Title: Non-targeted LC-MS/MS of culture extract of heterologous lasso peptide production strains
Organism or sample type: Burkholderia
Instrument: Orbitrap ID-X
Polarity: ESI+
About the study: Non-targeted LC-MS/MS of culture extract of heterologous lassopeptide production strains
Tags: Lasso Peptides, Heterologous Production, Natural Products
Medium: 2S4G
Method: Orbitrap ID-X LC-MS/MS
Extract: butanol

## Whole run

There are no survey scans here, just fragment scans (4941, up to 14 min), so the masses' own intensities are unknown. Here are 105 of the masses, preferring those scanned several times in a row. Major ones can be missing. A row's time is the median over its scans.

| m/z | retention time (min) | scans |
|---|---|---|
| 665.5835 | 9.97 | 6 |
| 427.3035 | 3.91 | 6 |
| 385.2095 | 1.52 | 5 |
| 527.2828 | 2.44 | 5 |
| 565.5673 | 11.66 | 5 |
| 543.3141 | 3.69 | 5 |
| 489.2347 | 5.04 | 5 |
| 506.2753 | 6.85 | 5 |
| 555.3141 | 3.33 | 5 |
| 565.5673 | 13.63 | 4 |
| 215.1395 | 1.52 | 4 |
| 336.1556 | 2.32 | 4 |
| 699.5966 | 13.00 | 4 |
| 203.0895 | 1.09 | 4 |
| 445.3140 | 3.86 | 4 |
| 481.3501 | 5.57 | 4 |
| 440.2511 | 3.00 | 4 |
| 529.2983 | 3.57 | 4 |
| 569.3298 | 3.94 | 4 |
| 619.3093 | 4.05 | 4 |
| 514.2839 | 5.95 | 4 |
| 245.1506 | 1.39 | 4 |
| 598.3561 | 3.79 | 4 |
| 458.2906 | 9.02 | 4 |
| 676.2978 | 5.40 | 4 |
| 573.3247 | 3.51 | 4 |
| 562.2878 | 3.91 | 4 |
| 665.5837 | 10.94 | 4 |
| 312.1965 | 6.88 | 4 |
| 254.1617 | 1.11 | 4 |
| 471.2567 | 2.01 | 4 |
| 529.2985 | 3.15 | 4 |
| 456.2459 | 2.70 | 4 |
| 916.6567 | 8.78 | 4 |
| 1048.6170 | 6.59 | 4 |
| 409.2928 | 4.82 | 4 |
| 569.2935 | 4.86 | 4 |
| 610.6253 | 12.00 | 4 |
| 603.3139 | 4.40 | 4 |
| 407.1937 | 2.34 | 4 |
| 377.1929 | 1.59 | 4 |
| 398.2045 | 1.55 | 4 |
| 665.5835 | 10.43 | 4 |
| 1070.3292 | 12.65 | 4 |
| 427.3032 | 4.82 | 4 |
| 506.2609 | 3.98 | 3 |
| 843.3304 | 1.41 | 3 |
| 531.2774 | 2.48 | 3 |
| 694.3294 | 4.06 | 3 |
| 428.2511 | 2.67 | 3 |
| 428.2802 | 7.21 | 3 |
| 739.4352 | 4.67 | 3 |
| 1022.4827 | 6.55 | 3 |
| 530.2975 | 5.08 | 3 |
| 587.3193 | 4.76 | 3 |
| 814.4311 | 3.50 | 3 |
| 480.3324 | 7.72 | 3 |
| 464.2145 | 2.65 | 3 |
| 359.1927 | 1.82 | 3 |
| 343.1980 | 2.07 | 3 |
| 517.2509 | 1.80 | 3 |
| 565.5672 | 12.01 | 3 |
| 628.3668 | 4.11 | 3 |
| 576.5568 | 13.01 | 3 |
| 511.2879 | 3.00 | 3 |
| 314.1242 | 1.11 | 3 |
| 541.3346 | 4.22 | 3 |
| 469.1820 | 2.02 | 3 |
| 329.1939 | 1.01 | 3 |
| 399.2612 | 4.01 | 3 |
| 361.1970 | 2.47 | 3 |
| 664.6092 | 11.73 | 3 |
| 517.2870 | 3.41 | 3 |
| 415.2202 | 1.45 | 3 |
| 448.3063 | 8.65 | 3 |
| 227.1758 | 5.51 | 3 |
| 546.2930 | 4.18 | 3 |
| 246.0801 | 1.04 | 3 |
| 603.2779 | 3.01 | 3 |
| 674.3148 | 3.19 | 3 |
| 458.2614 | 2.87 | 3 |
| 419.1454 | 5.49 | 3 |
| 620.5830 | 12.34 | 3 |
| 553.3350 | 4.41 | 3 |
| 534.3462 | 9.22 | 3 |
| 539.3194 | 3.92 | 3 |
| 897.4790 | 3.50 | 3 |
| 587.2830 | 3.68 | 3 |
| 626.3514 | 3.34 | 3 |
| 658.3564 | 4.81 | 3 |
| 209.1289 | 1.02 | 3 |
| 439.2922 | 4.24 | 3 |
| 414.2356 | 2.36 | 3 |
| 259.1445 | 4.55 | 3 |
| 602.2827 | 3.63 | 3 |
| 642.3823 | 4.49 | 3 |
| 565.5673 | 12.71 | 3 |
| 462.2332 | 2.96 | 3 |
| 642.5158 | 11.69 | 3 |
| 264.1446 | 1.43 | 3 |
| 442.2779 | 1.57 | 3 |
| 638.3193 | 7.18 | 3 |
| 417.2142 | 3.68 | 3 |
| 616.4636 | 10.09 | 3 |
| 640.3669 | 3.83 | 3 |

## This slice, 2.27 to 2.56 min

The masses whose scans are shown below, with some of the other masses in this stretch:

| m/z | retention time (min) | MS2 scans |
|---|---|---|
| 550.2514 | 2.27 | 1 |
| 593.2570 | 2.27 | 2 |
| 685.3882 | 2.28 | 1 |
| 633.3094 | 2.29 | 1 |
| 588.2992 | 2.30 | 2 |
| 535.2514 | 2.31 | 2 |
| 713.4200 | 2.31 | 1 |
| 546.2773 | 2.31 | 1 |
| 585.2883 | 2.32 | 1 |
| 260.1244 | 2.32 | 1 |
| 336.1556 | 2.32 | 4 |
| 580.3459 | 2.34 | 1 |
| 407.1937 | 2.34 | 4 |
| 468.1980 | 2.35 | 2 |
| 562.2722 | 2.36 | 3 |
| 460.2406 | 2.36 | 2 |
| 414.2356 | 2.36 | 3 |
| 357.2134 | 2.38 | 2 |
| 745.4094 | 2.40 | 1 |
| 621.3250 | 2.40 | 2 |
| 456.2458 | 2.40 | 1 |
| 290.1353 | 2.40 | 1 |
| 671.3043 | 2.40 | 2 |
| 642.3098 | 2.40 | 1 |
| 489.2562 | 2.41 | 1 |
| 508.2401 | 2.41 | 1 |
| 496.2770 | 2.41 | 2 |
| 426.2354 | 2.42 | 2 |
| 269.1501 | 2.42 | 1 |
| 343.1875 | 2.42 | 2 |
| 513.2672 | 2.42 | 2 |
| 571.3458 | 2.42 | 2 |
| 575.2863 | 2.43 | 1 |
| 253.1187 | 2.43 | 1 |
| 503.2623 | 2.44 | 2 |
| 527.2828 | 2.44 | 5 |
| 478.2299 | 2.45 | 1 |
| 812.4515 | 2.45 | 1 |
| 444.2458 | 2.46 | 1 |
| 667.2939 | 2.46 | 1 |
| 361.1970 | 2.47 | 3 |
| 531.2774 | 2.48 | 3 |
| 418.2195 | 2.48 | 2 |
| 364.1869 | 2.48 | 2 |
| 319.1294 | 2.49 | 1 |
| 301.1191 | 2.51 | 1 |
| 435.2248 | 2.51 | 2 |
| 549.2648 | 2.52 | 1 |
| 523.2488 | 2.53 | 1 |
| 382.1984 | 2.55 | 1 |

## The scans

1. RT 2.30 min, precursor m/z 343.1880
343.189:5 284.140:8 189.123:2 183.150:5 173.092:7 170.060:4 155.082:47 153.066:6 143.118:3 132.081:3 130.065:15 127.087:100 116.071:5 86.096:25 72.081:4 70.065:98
Tentatively NC(N)=NCCCC1NC(=O)C(Cc2c[nH]c3ccccc23)NC1=O or a related isomer (C17H22N6O2, [M+H]+).
Possible structures for C17H22N6O2 [M+H]+ (probability):
  NC(N)=NCCCC1NC(=O)C(Cc2c[nH]c3ccccc23)NC1=O, p=31%
  not listed, p=69%
Annotated peaks:
  70.065 C4H8N+
  86.096 C5H12N+
  116.071 C5H10NO2+
  127.087 C6H11N2O+
  130.065 C9H8N+
  153.066 C7H9N2O2+ loss of C10H14N4
  155.082 C7H11N2O2+ loss of C10H12N4
  183.150 C10H19N2O+ loss of C7H4N4O
  284.140 C16H18N3O2+ loss of CH5N3
  343.189 precursor

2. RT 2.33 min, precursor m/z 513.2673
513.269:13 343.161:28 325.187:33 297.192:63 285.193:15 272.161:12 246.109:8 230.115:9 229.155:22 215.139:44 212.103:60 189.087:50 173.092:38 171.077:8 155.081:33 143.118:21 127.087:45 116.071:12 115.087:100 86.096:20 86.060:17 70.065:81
C22H37N6O8+; most likely C22H36N6O8 as [M+H]+. No structure assigned. This scan alone may not settle the call.
Possible structures for C22H36N6O8 [M+H]+ (probability):
  CC(C)C(NC(=O)C1CCCN1C(=O)CN)C(=O)NCC(=O)N1CCCC1C(=O)NC(CO)C(=O)O, p=11%
  CC(NC(=O)C1CC(O)CN1C(=O)CNC(=O)C(NC(=O)C1CCCN1C(=O)CN)C(C)C)C(=O)O (in silico), p=7%
  not listed, p=82%
Annotated peaks:
  70.065 C4H8N+
  86.060 C4H8NO+
  86.096 C5H12N+
  115.087 C5H11N2O+
  116.071 C5H10NO2+
  127.087 C6H11N2O+
  143.118 C7H15N2O+
  155.081 C7H11N2O2+
  171.077 C7H11N2O3+
  173.092 C7H13N2O3+
  189.087 C7H13N2O4+
  212.103 C9H14N3O3+
  215.139 C10H19N2O3+
  229.155 C11H21N2O3+
  246.109 C9H16N3O5+
  272.161 C12H22N3O4+
  285.193 C13H25N4O3+
  297.192 C14H25N4O3+
  343.161 C14H23N4O6+ loss of C8H14N2O2
  513.269 precursor

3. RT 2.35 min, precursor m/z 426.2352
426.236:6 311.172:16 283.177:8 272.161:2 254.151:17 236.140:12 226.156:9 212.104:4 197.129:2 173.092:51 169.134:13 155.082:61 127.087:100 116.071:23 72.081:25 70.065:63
Likely CC(C)C(NC(=O)C1CCCN1C(=O)CN)C(=O)NCC(=O)N1CCCC1C(=O)O or a close isomer (C19H31N5O6, [M+H]+). Likely class: Polypeptides.
Annotated peaks:
  70.065 C4H8N+
  72.081 C4H10N+
  116.071 C5H10NO2+
  127.087 C6H11N2O+
  155.082 C7H11N2O2+
  169.134 C9H17N2O+
  173.092 C7H13N2O3+
  212.104 C9H14N3O3+
  226.156 C11H20N3O2+
  236.140 C12H18N3O2+ loss of C7H14N2O4
  254.151 C12H20N3O3+ loss of C7H12N2O3
  283.177 C13H23N4O3+ loss of C6H9NO3
  311.172 C14H23N4O4+ loss of C5H9NO2
  426.236 precursor

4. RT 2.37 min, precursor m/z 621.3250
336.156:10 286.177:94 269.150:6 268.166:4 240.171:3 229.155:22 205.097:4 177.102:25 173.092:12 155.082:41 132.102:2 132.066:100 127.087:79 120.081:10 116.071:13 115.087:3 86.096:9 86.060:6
Fragments with one fitting formula: 173.092 C7H13N2O3+, 155.082 C7H11N2O2+, 132.066 C5H10NO3+, 127.087 C6H11N2O+, 120.081 C8H10N+, 116.071 C5H10NO2+, 86.096 C5H12N+, 86.060 C4H8NO+. Ranked ion formulas (unconfirmed): C28H49N2O13+, score 0.08.

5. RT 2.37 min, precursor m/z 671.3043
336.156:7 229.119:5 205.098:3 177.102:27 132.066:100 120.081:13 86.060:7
C32H43N6O10+; most likely C16H21N3O5 as [2M+H]+. No structure assigned. Likely class: Carboxylic acids and derivatives. Another ion of the same compound would help confirm this.
Annotated peaks:
  86.060 C4H8NO+
  120.081 C8H10N+
  132.066 C5H10NO3+
  177.102 C10H13N2O+
  229.119 C10H17N2O4+
  336.156 C16H22N3O5+

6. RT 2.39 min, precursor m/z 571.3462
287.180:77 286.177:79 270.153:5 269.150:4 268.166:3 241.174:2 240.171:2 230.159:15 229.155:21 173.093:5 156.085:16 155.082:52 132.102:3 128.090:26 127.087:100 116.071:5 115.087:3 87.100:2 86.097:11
Composition C26H47N6O8+; not identified further.
Annotated peaks:
  86.097 C5H12N+
  116.071 C5H10NO2+
  127.087 C6H11N2O+
  155.082 C7H11N2O2+
  173.093 C7H13N2O3+
  229.155 C11H21N2O3+
  286.177 C13H24N3O4+
  287.180 C22H23+

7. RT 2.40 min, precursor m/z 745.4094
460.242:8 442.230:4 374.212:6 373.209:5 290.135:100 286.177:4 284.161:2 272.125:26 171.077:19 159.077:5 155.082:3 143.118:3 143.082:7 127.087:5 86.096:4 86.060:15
C32H57N8O12+; most likely C16H28N4O6 as [2M+H]+. No structure assigned. Another ion of the same compound would help confirm this.
Annotated peaks:
  86.060 C4H8NO+
  86.096 C5H12N+
  127.087 C6H11N2O+
  143.082 C6H11N2O2+
  159.077 C6H11N2O3+
  171.077 C7H11N2O3+
  374.212 C25H28NO2+

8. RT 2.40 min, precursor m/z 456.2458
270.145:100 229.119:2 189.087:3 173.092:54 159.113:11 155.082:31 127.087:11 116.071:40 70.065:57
C20H34N5O7+; most likely C20H33N5O7 as [M+H]+. No structure assigned. Likely class: Polypeptides.
Annotated peaks:
  70.065 C4H8N+
  116.071 C5H10NO2+
  127.087 C6H11N2O+
  155.082 C7H11N2O2+
  159.113 C7H15N2O2+
  173.092 C7H13N2O3+
  270.145 C12H20N3O4+ loss of C8H14N2O3

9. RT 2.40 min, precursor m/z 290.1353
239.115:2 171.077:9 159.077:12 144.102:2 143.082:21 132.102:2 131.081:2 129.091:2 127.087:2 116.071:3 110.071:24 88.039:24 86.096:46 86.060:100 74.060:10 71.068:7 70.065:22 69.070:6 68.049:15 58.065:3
Composition C11H20N3O6+; not identified further.
Annotated peaks:
  68.049 C4H6N+
  69.070 C5H9+
  70.065 C4H8N+
  74.060 C3H8NO+
  86.060 C4H8NO+
  86.096 C5H12N+
  88.039 C3H6NO2+
  110.071 C5H8N3+ loss of C6H12O6
  143.082 C6H11N2O2+ loss of C5H9NO4
  159.077 C6H11N2O3+ loss of C5H9NO3
  171.077 C7H11N2O3+ loss of C4H9NO3

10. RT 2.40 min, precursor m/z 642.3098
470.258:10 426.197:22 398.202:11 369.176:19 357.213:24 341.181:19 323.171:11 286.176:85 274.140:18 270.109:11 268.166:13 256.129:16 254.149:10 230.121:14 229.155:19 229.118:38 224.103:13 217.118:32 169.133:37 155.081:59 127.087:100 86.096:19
C27H44N7O11+; most likely C27H43N7O11 as [M+H]+. No structure assigned.
Annotated peaks:
  86.096 C5H12N+
  127.087 C6H11N2O+
  155.081 C7H11N2O2+
  169.133 C9H17N2O+
  217.118 C9H17N2O4+
  224.103 C10H14N3O3+
  229.118 C10H17N2O4+
  229.155 C11H21N2O3+
  254.149 C12H20N3O3+
  256.129 C11H18N3O4+
  268.166 C13H22N3O3+
  270.109 C11H16N3O5+
  274.140 C11H20N3O5+
  286.176 C13H24N3O4+

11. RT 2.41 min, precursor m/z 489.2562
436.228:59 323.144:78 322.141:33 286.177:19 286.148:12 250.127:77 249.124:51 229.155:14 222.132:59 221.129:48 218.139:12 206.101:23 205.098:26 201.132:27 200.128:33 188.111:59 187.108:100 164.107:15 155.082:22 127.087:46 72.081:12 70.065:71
Precursor loses C8H13NO5 to 286.177. Fragments with one fitting formula: 164.107 C10H14NO+, 155.082 C7H11N2O2+, 127.087 C6H11N2O+, 72.081 C4H10N+, 70.065 C4H8N+. Commonly read as 70.065 (proline immonium), though other structures fit.

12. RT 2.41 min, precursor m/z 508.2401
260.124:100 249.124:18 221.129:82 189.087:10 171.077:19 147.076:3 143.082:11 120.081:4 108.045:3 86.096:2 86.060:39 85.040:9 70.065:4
Composition C23H34N5O8+; not identified further.
Annotated peaks:
  70.065 C4H8N+
  85.040 C3H5N2O+
  86.060 C4H8NO+
  143.082 C6H11N2O2+
  171.077 C7H11N2O3+
  189.087 C7H13N2O4+
  221.129 C12H17N2O2+
  249.124 C13H17N2O3+
  260.124 C10H18N3O5+

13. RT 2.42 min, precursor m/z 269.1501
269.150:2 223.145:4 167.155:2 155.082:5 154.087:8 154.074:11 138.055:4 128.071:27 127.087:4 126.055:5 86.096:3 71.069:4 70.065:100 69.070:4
C13H21N2O4+; most likely C13H20N2O4 as [M+H]+. No structure assigned.
Possible structures for C13H20N2O4 [M+H]+ (probability):
  CC(C)CC1NC(=O)C2CCCN2C(=O)COC1=O (in silico), p=6%
  CCC(C)C1NC(=O)COC(=O)C2CCCN2C1=O (in silico), p=6%
  CC(C)CC1NC(=O)COC(=O)C2CCCN2C1=O (in silico), p=4%
  not listed, p=84%
Annotated peaks:
  70.065 C4H8N+ loss of C9H13NO4
  126.055 C6H8NO2+ loss of C7H13NO2
  128.071 C6H10NO2+ loss of C7H11NO2
  138.055 C7H8NO2+ loss of C6H13NO2
  154.074 C7H10N2O2+•
  154.087 C8H12NO2+ loss of C5H9NO2
  155.082 C7H11N2O2+ loss of C6H10O2
  223.145 C12H19N2O2+ loss of CH2O2
  269.150 precursor

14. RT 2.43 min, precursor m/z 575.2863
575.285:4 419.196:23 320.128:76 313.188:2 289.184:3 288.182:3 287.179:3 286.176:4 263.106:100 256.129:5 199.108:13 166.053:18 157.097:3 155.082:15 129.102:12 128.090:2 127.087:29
Fragments with one fitting formula: 155.082 C7H11N2O2+, 129.102 C6H13N2O+, 127.087 C6H11N2O+.

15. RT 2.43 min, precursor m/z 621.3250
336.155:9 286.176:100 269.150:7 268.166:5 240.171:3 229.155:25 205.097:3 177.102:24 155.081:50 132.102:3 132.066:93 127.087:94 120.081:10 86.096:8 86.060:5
Fragments with one fitting formula: 155.081 C7H11N2O2+, 132.066 C5H10NO3+, 127.087 C6H11N2O+, 120.081 C8H10N+, 86.096 C5H12N+.

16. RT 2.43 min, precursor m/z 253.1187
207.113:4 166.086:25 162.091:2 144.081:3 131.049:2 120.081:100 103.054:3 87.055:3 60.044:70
Formula C12H16N2O4, ion [M+H]+. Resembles Ser-phe (NC(CO)C(=O)NC(Cc1ccccc1)C(=O)O) but not peak for peak; possibly an isomer. (Organic acids and derivatives > Carboxylic acids and derivatives).
Annotated peaks:
  60.044 C2H6NO+ loss of C10H11NO3
  87.055 C3H7N2O+ loss of C9H10O3
  120.081 C8H10N+ loss of C4H7NO4
  131.049 C9H7O+ loss of C3H10N2O3
  144.081 C10H10N+ loss of C2H7NO4
  162.091 C10H12NO+ loss of C2H5NO3
  166.086 C9H12NO2+ loss of C3H5NO2
  207.113 C11H15N2O2+ loss of CH2O2

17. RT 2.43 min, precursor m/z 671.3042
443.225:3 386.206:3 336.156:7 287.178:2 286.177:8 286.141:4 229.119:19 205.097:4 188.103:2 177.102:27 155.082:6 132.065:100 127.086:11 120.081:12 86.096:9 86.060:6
C32H43N6O10+; most likely C16H21N3O5 as [2M+H]+. No structure assigned. Likely class: Carboxylic acids and derivatives. Another ion of the same compound would help confirm this.
Annotated peaks:
  86.060 C4H8NO+
  86.096 C5H12N+
  120.081 C8H10N+
  127.086 C6H11N2O+
  132.065 C5H10NO3+
  155.082 C7H11N2O2+
  177.102 C10H13N2O+
  205.097 C11H13N2O2+
  229.119 C10H17N2O4+
  286.177 C13H24N3O4+
  336.156 C16H22N3O5+

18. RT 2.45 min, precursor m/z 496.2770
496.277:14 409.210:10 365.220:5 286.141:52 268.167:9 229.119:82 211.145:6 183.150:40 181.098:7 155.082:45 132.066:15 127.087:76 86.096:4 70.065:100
C23H38N5O7+; most likely C23H37N5O7 as [M+H]+. No structure assigned. Likely class: Polypeptides.
Possible structures for C23H37N5O7 [M+H]+ (probability):
  CC(C)CC(NC(=O)C1CCCN1)C(=O)NCC(=O)N1CCCC1C(=O)N1CC(O)CC1C(=O)O (in silico), p=8%
  CCC(C)C(NC(=O)C1CCCN1)C(=O)NCC(=O)N1CCCC1C(=O)N1CC(O)CC1C(=O)O (in silico), p=3%
  not listed, p=89%
Annotated peaks:
  70.065 C4H8N+
  127.087 C6H11N2O+
  132.066 C5H10NO3+
  155.082 C7H11N2O2+
  181.098 C9H13N2O2+
  183.150 C10H19N2O+
  211.145 C11H19N2O2+
  229.119 C10H17N2O4+
  268.167 C13H22N3O3+
  286.141 C12H20N3O5+
  365.220 C18H29N4O4+ loss of C5H9NO3
  496.277 precursor

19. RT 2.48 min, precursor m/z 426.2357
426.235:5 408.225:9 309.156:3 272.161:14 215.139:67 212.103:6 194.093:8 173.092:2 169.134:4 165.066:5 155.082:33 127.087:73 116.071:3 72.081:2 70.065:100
C19H32N5O6+; most likely C19H31N5O6 as [M+H]+. No structure assigned. Likely class: Polypeptides.
Possible structures for C19H31N5O6 [M+H]+ (probability):
  CC(C)C(NC(=O)C1CCCN1C(=O)C1CCCN1C(=O)CN)C(=O)NCC(=O)O (in silico), p=17%
  CC(C)C(NC(=O)C1CCCN1C(=O)CNC(=O)C1CCCN1C(=O)CN)C(=O)O (in silico), p=7%
  not listed, p=76%
Annotated peaks:
  70.065 C4H8N+
  127.087 C6H11N2O+
  155.082 C7H11N2O2+
  165.066 C8H9N2O2+
  169.134 C9H17N2O+
  194.093 C9H12N3O2+
  212.103 C9H14N3O3+
  215.139 C10H19N2O3+
  272.161 C12H22N3O4+ loss of C7H10N2O2
  408.225 C19H30N5O5+ loss of H2O
  426.235 precursor

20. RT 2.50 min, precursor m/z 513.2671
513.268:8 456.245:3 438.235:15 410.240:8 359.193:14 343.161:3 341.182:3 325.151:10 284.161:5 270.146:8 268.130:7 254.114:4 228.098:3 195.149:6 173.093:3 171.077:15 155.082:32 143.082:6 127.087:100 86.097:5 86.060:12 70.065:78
C22H37N6O8+; most likely C22H36N6O8 as [M+H]+. No structure assigned. Likely class: Polypeptides.
Annotated peaks:
  70.065 C4H8N+
  86.060 C4H8NO+
  86.097 C5H12N+
  127.087 C6H11N2O+
  143.082 C6H11N2O2+
  155.082 C7H11N2O2+
  171.077 C7H11N2O3+
  195.149 C11H19N2O+
  268.130 C12H18N3O4+
  270.146 C12H20N3O4+
  284.161 C13H22N3O4+
  325.151 C14H21N4O5+ loss of C8H16N2O3
  359.193 C15H27N4O6+ loss of C7H10N2O2
  410.240 C19H32N5O5+ loss of C3H5NO3
  438.235 C20H32N5O6+ loss of C2H5NO2
  513.268 precursor

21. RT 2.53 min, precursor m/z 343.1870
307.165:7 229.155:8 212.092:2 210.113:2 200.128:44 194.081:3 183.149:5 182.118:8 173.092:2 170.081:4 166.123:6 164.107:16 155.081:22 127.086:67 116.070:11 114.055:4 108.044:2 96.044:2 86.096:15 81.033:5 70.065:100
C16H27N2O6+; most likely C16H26N2O6 as [M+H]+. No structure assigned. Likely class: Carboxylic acids and derivatives.
Annotated peaks:
  70.065 C4H8N+
  81.033 C5H5O+
  86.096 C5H12N+
  116.070 C5H10NO2+
  127.086 C6H11N2O+
  155.081 C7H11N2O2+ loss of C9H16O4
  164.107 C10H14NO+ loss of C6H13NO5
  166.123 C10H16NO+ loss of C6H11NO5
  170.081 C8H12NO3+ loss of C8H15NO3
  182.118 C10H16NO2+ loss of C6H11NO4
  183.149 C10H19N2O+ loss of C6H8O5
  200.128 C10H18NO3+ loss of C6H9NO3
  229.155 C11H21N2O3+ loss of C5H6O3
  307.165 C16H23N2O4+ loss of 2 H2O

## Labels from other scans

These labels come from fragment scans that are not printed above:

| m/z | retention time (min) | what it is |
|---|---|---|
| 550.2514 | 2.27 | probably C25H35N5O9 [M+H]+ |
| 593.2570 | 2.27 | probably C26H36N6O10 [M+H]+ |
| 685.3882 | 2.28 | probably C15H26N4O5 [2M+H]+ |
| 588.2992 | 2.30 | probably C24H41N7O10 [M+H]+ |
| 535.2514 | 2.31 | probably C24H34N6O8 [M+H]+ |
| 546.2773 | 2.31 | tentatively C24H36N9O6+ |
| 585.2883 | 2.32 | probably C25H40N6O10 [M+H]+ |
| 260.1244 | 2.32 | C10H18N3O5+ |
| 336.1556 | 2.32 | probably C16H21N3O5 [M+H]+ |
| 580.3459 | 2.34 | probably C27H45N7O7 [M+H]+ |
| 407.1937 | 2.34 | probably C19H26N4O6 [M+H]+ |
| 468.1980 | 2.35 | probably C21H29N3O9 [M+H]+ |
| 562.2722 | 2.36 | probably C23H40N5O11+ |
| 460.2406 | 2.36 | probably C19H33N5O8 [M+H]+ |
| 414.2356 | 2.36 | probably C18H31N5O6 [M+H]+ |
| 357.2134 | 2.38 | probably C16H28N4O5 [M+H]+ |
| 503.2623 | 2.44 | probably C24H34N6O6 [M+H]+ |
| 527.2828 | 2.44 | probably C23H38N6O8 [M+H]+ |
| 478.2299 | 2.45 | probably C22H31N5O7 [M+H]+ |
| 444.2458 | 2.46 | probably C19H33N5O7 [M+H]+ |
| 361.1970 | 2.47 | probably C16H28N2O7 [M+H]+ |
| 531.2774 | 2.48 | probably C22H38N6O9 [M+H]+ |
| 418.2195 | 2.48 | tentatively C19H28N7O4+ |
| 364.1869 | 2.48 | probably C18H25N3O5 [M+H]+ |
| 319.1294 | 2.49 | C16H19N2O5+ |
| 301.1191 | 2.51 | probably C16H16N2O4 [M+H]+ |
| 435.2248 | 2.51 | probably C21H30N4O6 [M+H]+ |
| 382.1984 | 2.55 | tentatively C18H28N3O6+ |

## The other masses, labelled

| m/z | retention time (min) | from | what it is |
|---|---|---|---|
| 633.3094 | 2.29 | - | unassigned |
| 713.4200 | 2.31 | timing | probably [2M+H]+ of the molecule that gives 357.2134 (C16H28N4O5) |
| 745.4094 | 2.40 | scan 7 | probably C16H28N4O6 [2M+H]+ |
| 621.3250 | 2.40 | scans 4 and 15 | unassigned |
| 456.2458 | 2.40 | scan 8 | probably C20H33N5O7 [M+H]+ |
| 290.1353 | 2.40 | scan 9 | C11H20N3O6+ |
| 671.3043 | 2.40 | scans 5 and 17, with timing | probably [2M+H]+ of the molecule that gives 336.1556 (C16H21N3O5) |
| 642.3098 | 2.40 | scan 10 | probably C27H43N7O11 [M+H]+ |
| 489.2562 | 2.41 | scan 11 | unassigned |
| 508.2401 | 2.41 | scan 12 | C23H34N5O8+ |
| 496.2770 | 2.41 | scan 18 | probably C23H37N5O7 [M+H]+ |
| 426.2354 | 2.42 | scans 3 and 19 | likely CC(C)C(NC(=O)C1CCCN1C(=O)CN)C(=O)NCC(=O)N1CCCC1C(=O)O or an isomer, C19H31N5O6 [M+H]+ |
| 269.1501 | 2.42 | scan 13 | probably C13H20N2O4 [M+H]+ |
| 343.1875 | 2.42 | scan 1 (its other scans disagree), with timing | tentatively NC(N)=NCCCC1NC(=O)C(Cc2c[nH]c3ccccc23)NC1=O or an isomer, C17H22N6O2 [M+H]+, though it may just be [M+H-H2O]+ of the molecule that gives 361.1970 (C16H28N2O7) |
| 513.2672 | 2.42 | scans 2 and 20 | probably C22H36N6O8 [M+H]+ |
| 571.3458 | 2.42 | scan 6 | C26H47N6O8+ |
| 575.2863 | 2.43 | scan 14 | unassigned |
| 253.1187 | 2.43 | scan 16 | tentatively Ser-phe or an isomer, C12H16N2O4 [M+H]+ |
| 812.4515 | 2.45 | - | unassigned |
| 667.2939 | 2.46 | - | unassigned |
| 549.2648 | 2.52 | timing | probably [M+Na]+ of the molecule that gives 527.2828 (C23H38N6O8) |
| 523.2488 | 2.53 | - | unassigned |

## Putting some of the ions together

- At 2.32 min, 2 masses probably come from one molecule, C16H21N3O5: 336.1556 [M+H]+ and 671.3043 [2M+H]+.
- At 2.38 min, 2 masses probably come from one molecule, C16H28N4O5: 357.2134 [M+H]+ and 713.4200 [2M+H]+.
- At 2.44 min, 2 masses probably come from one molecule, C23H38N6O8: 527.2828 [M+H]+ and 549.2648 [M+Na]+.